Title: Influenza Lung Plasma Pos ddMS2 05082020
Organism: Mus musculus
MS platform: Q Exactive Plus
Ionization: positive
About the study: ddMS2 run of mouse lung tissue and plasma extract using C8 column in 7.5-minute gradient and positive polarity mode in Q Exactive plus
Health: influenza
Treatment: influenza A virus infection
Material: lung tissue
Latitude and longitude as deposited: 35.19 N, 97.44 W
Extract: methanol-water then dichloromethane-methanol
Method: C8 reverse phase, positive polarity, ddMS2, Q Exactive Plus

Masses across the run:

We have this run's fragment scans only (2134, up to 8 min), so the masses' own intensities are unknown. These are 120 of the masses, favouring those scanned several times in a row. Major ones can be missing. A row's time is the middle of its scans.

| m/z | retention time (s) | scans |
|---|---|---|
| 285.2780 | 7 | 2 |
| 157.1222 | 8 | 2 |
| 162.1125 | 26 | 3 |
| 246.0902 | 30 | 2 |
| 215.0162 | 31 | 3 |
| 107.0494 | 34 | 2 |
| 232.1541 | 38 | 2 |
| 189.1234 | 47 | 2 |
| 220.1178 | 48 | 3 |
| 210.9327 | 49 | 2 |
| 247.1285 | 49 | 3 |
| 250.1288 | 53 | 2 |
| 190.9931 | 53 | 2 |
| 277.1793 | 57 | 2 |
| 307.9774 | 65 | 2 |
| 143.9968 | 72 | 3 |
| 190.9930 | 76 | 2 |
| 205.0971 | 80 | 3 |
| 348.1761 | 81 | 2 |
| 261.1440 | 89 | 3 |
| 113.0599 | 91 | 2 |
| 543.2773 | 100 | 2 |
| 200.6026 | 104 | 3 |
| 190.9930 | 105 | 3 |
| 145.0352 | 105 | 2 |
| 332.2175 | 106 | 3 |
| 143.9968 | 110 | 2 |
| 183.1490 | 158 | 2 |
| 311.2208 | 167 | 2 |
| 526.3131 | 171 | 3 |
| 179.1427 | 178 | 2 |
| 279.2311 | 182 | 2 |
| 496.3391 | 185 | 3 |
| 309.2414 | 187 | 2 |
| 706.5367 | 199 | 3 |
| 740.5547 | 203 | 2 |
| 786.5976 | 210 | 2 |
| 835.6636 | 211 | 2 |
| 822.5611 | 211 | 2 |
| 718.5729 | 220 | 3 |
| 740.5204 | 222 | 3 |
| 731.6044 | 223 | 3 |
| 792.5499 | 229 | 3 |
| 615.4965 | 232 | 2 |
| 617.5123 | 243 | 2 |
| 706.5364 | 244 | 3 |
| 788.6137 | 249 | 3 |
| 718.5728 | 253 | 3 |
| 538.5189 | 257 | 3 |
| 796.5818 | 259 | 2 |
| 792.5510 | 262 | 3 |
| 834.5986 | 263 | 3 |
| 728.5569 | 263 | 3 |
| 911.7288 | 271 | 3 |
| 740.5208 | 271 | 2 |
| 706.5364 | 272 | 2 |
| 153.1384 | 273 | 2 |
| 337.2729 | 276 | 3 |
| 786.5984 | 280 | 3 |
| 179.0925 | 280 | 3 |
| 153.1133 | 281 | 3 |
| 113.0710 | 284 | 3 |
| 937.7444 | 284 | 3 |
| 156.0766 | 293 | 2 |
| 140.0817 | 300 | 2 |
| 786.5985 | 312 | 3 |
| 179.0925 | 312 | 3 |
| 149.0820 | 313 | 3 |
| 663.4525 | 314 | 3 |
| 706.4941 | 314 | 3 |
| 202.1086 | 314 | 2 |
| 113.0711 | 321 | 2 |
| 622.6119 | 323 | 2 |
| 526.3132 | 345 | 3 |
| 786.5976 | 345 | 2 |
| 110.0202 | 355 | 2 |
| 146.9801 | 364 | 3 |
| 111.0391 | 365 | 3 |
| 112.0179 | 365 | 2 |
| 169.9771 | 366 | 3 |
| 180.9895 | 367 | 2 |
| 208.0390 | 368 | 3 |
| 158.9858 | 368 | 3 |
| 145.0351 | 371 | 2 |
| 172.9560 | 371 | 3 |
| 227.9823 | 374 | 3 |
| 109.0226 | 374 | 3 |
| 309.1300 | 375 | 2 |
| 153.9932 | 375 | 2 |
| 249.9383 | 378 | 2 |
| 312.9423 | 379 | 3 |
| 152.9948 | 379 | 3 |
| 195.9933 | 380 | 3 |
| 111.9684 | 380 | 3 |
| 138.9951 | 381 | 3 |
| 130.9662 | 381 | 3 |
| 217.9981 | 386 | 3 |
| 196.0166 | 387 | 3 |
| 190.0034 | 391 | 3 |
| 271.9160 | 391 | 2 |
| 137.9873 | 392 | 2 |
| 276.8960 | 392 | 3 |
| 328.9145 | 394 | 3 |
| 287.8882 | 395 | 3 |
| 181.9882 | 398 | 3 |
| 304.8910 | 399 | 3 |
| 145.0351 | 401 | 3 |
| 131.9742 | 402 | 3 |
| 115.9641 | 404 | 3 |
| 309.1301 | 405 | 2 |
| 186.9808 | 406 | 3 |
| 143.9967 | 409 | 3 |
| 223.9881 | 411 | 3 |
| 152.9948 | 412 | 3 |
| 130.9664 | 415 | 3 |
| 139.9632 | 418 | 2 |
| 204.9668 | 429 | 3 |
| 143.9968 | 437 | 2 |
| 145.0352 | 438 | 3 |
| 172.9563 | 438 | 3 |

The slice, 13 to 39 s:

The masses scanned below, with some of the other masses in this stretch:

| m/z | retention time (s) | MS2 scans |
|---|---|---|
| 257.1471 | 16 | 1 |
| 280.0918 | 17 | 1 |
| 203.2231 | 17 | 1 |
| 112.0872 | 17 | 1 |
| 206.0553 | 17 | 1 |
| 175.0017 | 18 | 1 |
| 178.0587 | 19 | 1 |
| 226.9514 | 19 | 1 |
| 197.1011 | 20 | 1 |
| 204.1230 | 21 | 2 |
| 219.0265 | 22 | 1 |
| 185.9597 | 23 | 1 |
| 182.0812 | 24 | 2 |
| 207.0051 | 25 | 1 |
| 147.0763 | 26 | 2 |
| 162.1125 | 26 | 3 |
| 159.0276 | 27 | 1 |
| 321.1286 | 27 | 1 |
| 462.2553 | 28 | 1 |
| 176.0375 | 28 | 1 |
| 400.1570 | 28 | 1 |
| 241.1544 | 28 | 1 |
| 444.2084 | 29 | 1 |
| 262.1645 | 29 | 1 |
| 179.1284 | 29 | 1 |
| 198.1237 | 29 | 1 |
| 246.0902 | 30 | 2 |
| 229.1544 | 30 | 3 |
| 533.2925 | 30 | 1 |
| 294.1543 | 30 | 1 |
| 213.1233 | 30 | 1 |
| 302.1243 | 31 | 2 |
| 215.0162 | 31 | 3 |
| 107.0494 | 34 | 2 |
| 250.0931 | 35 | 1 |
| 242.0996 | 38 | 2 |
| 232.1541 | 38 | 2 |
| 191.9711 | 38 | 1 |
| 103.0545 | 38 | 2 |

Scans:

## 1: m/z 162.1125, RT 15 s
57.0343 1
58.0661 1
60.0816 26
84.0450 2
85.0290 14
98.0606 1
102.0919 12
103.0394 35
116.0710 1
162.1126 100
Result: The ion is C7H16NO3+. Estimated probability 1.00.

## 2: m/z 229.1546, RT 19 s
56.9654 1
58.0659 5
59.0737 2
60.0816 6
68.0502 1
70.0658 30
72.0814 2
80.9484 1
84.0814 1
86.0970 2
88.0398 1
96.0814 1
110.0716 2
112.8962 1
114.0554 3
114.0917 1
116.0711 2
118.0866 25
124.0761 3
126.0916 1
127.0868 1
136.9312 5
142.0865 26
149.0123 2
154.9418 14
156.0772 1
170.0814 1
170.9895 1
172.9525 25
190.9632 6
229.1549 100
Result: Best ion formula, uncertain: C11H21N2O3+. Estimated probability 0.82.
Possible structures for C11H20N2O3 [M]+ (probability): Tmap, CC(C(=O)N1CCCC1C(=O)[O-])[N+](C)(C)C 0.24; not listed 0.76

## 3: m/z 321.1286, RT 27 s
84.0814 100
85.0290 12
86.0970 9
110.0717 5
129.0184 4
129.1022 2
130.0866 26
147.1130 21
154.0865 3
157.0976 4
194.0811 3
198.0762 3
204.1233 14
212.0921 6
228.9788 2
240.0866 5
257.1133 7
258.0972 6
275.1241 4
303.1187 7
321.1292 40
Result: Likely formula C12H20N2O8 ([M+H]+, ion C12H21N2O8+). Estimated probability 1.00.
Possible structures for C12H20N2O8 [M+H]+ (probability): NC(CCCCNC(=O)C(O)(CC(=O)O)CC(=O)O)C(=O)O 0.18; NCCCCC(NC(=O)C(O)(CC(=O)O)CC(=O)O)C(=O)O (in silico) 0.04; NCCCCC(N)C(=O)OC(=O)CC(O)(CC(=O)O)C(=O)O 0.04; not listed 0.74

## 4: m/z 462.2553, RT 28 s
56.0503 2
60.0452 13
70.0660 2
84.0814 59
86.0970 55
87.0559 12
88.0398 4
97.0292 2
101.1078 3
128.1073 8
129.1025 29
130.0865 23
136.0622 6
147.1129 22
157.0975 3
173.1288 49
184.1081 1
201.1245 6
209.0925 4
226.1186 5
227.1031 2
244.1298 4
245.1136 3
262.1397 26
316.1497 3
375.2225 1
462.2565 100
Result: Likely formula C19H35N5O8 ([M+H]+, ion C19H36N5O8+). Estimated probability 0.99. Class: Polypeptides.
Possible structures for C19H35N5O8 [M+H]+ (probability): CC(C)CC(NC(=O)C(N)CO)C(=O)NC(CC(=O)O)C(=O)NC(CCCCN)C(=O)O (in silico) 0.08; CCC(C)C(NC(=O)C(N)CO)C(=O)NC(CC(=O)O)C(=O)NC(CCCCN)C(=O)O (in silico) 0.05; not listed 0.87

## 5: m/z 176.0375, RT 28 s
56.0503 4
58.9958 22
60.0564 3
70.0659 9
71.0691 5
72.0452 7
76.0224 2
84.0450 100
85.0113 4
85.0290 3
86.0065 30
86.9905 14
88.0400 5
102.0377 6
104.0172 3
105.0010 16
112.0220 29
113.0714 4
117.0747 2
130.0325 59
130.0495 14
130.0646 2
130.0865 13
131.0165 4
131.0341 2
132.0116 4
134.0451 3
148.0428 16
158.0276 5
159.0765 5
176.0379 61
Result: The ion is C6H10NO3S+. Estimated probability 0.99.

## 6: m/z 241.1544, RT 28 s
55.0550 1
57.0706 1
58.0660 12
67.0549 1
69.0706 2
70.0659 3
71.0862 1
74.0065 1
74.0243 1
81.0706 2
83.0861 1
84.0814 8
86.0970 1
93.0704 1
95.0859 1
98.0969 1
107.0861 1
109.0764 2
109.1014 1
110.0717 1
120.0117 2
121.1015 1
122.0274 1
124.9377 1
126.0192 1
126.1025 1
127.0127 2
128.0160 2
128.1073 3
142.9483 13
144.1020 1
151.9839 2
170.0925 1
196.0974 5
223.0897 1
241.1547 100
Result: Best ion formula, uncertain: C12H21N2O3+. This scan alone may not settle the call. Estimated probability 0.82.

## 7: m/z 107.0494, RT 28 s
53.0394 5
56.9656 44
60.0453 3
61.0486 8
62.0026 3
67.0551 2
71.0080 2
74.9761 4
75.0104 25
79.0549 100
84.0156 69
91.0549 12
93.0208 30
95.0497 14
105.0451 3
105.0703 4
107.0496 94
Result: Assigned product ions: 79.0549 C6H7+, 53.0394 C4H5+. The ion is C7H7O+.

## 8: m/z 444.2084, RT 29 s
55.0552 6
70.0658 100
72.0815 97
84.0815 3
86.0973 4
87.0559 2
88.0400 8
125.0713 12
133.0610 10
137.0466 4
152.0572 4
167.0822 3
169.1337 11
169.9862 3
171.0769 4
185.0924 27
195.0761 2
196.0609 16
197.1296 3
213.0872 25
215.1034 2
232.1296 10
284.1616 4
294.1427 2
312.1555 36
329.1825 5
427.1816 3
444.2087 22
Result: Likely formula C18H29N5O8 ([M+H]+, ion C18H30N5O8+). Estimated probability 0.99. Class: Polypeptides.
Possible structures for C18H29N5O8 [M+H]+ (probability): CC(C)C(NC(=O)C1CCCN1C(=O)C(N)CC(=O)O)C(=O)NC(CC(N)=O)C(=O)O (in silico) 0.18; not listed 0.82

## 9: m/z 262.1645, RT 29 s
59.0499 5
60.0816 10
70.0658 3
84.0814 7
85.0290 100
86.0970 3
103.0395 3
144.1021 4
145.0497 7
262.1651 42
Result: Fragment formulas: 145.0497 C6H9O4+, 144.1021 C7H14NO2+, 85.0290 C4H5O2+, 84.0814 C5H10N+, 60.0816 C3H10N+, 59.0499 C3H7O+. CAR 5:0;O, C12H23NO5, [M+H]+; acylcarnitine by its class-specific fragments.

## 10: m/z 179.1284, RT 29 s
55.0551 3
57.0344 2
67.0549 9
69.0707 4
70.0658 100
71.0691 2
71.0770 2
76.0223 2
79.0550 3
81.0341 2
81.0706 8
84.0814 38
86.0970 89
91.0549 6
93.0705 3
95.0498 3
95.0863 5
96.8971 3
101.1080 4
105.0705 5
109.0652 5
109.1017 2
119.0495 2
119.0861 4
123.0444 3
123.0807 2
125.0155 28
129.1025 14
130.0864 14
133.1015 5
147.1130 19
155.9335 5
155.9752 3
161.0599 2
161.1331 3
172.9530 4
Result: Tentative formulas, best first: C9H15N4+ 0.41. By mass alone: 147.1130 C6H15N2O2+, 86.0970 C5H12N+, 84.0814 C5H10N+, 70.0658 C4H8N+. Often a marker: 86.0970 (leucine or isoleucine immonium), 84.0814 (lysine or pipecolate immonium), 70.0658 (proline immonium); isomers are possible.

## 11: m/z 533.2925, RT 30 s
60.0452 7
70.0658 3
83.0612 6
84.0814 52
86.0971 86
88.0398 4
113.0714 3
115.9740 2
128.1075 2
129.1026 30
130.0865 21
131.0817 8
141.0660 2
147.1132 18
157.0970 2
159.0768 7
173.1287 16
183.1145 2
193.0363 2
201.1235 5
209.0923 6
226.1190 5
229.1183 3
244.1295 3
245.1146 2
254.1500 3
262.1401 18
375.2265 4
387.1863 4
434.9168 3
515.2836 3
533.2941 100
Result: Likely formula C22H40N6O9 ([M+H]+, ion C22H41N6O9+). Estimated probability 0.99.
Possible structures for C22H40N6O9 [M+H]+ (probability): CC(C)CC(NC(=O)C(CO)NC(=O)C(C)N)C(=O)NC(CC(=O)O)C(=O)NC(CCCCN)C(=O)O (in silico) 0.15; not listed 0.85

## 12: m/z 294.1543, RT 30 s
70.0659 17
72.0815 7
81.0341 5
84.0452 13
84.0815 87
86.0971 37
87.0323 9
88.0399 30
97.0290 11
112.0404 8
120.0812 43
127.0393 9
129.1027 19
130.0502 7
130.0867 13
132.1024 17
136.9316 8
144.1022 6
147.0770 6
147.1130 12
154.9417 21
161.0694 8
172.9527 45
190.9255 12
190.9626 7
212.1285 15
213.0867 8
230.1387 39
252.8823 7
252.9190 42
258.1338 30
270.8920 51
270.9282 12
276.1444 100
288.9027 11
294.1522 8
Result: Likely formula C12H23NO7 ([M+H]+, ion C12H24NO7+). Estimated probability 0.97.

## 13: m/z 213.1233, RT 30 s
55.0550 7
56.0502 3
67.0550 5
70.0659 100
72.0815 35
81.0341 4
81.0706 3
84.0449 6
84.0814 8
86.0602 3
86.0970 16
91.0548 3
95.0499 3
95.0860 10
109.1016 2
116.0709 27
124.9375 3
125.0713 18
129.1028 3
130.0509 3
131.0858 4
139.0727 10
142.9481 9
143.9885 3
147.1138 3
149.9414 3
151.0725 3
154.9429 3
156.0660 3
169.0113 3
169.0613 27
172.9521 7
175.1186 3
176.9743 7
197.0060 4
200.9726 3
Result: Assigned product ions: 169.0613 C7H9N2O3+, 125.0713 C6H9N2O+, 116.0709 C5H10NO2+, 86.0970 C5H12N+, 72.0815 C4H10N+, 70.0659 C4H8N+. Likely formula C10H16N2O3 ([M+H]+, ion C10H17N2O3+). Estimated probability 0.92.
Possible structures for C10H16N2O3 [M+H]+ (probability): Pro-Pro, O=C(O)C1CCCN1C(=O)C1CCCN1 0.30; not listed 0.70

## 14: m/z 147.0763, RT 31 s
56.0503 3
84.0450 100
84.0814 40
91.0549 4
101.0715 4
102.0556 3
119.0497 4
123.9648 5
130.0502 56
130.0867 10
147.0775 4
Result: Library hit: Glutamine; C5H10N2O3; [M+H]+; N=C(O)CCC(N)C(=O)O.

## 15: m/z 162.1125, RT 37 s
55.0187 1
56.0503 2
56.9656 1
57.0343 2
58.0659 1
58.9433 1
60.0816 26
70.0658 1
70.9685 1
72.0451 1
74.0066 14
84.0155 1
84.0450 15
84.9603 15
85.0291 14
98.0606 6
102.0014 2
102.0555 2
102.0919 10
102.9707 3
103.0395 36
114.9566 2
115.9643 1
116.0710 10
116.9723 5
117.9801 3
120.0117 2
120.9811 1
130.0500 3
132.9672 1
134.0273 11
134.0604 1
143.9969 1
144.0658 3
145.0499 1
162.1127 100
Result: The ion is C7H16NO3+. Estimated probability 0.96.

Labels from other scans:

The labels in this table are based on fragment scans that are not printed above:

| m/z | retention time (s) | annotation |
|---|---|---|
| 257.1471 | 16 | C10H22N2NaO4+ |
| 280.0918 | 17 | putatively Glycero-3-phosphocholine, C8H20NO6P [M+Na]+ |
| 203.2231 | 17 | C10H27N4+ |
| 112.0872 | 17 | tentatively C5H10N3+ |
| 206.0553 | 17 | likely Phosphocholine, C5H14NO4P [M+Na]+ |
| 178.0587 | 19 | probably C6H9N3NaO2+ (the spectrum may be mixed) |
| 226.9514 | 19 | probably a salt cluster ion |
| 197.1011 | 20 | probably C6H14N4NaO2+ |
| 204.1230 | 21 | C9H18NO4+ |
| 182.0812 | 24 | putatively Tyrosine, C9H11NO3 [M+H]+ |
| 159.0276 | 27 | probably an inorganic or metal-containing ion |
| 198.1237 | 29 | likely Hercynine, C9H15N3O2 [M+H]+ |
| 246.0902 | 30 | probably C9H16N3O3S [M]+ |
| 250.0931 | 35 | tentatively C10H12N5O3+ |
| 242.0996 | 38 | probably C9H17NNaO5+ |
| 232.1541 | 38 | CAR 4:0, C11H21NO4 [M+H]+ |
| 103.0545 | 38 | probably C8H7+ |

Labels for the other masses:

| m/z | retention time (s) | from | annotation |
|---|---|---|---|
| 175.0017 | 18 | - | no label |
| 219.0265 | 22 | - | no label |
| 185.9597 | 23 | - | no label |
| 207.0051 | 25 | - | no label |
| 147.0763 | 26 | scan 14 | putatively Glutamine, C5H10N2O3 [M+H]+ |
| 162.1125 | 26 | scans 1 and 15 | C7H16NO3+ |
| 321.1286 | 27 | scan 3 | probably C12H20N2O8 [M+H]+ |
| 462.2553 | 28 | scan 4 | probably C19H35N5O8 [M+H]+ |
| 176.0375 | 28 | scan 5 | C6H10NO3S+ |
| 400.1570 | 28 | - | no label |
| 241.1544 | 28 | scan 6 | tentatively C12H21N2O3+ |
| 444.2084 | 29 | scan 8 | probably C18H29N5O8 [M+H]+ |
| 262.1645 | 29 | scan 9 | CAR 5:0;O, C12H23NO5 [M+H]+ |
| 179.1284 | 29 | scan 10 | no label |
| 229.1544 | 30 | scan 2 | tentatively C11H21N2O3+ |
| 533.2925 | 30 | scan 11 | probably C22H40N6O9 [M+H]+ |
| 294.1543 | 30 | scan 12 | probably C12H23NO7 [M+H]+ |
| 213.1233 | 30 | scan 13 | probably C10H16N2O3 [M+H]+ |
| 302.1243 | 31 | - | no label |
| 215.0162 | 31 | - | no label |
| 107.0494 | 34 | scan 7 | probably C7H7O+ |
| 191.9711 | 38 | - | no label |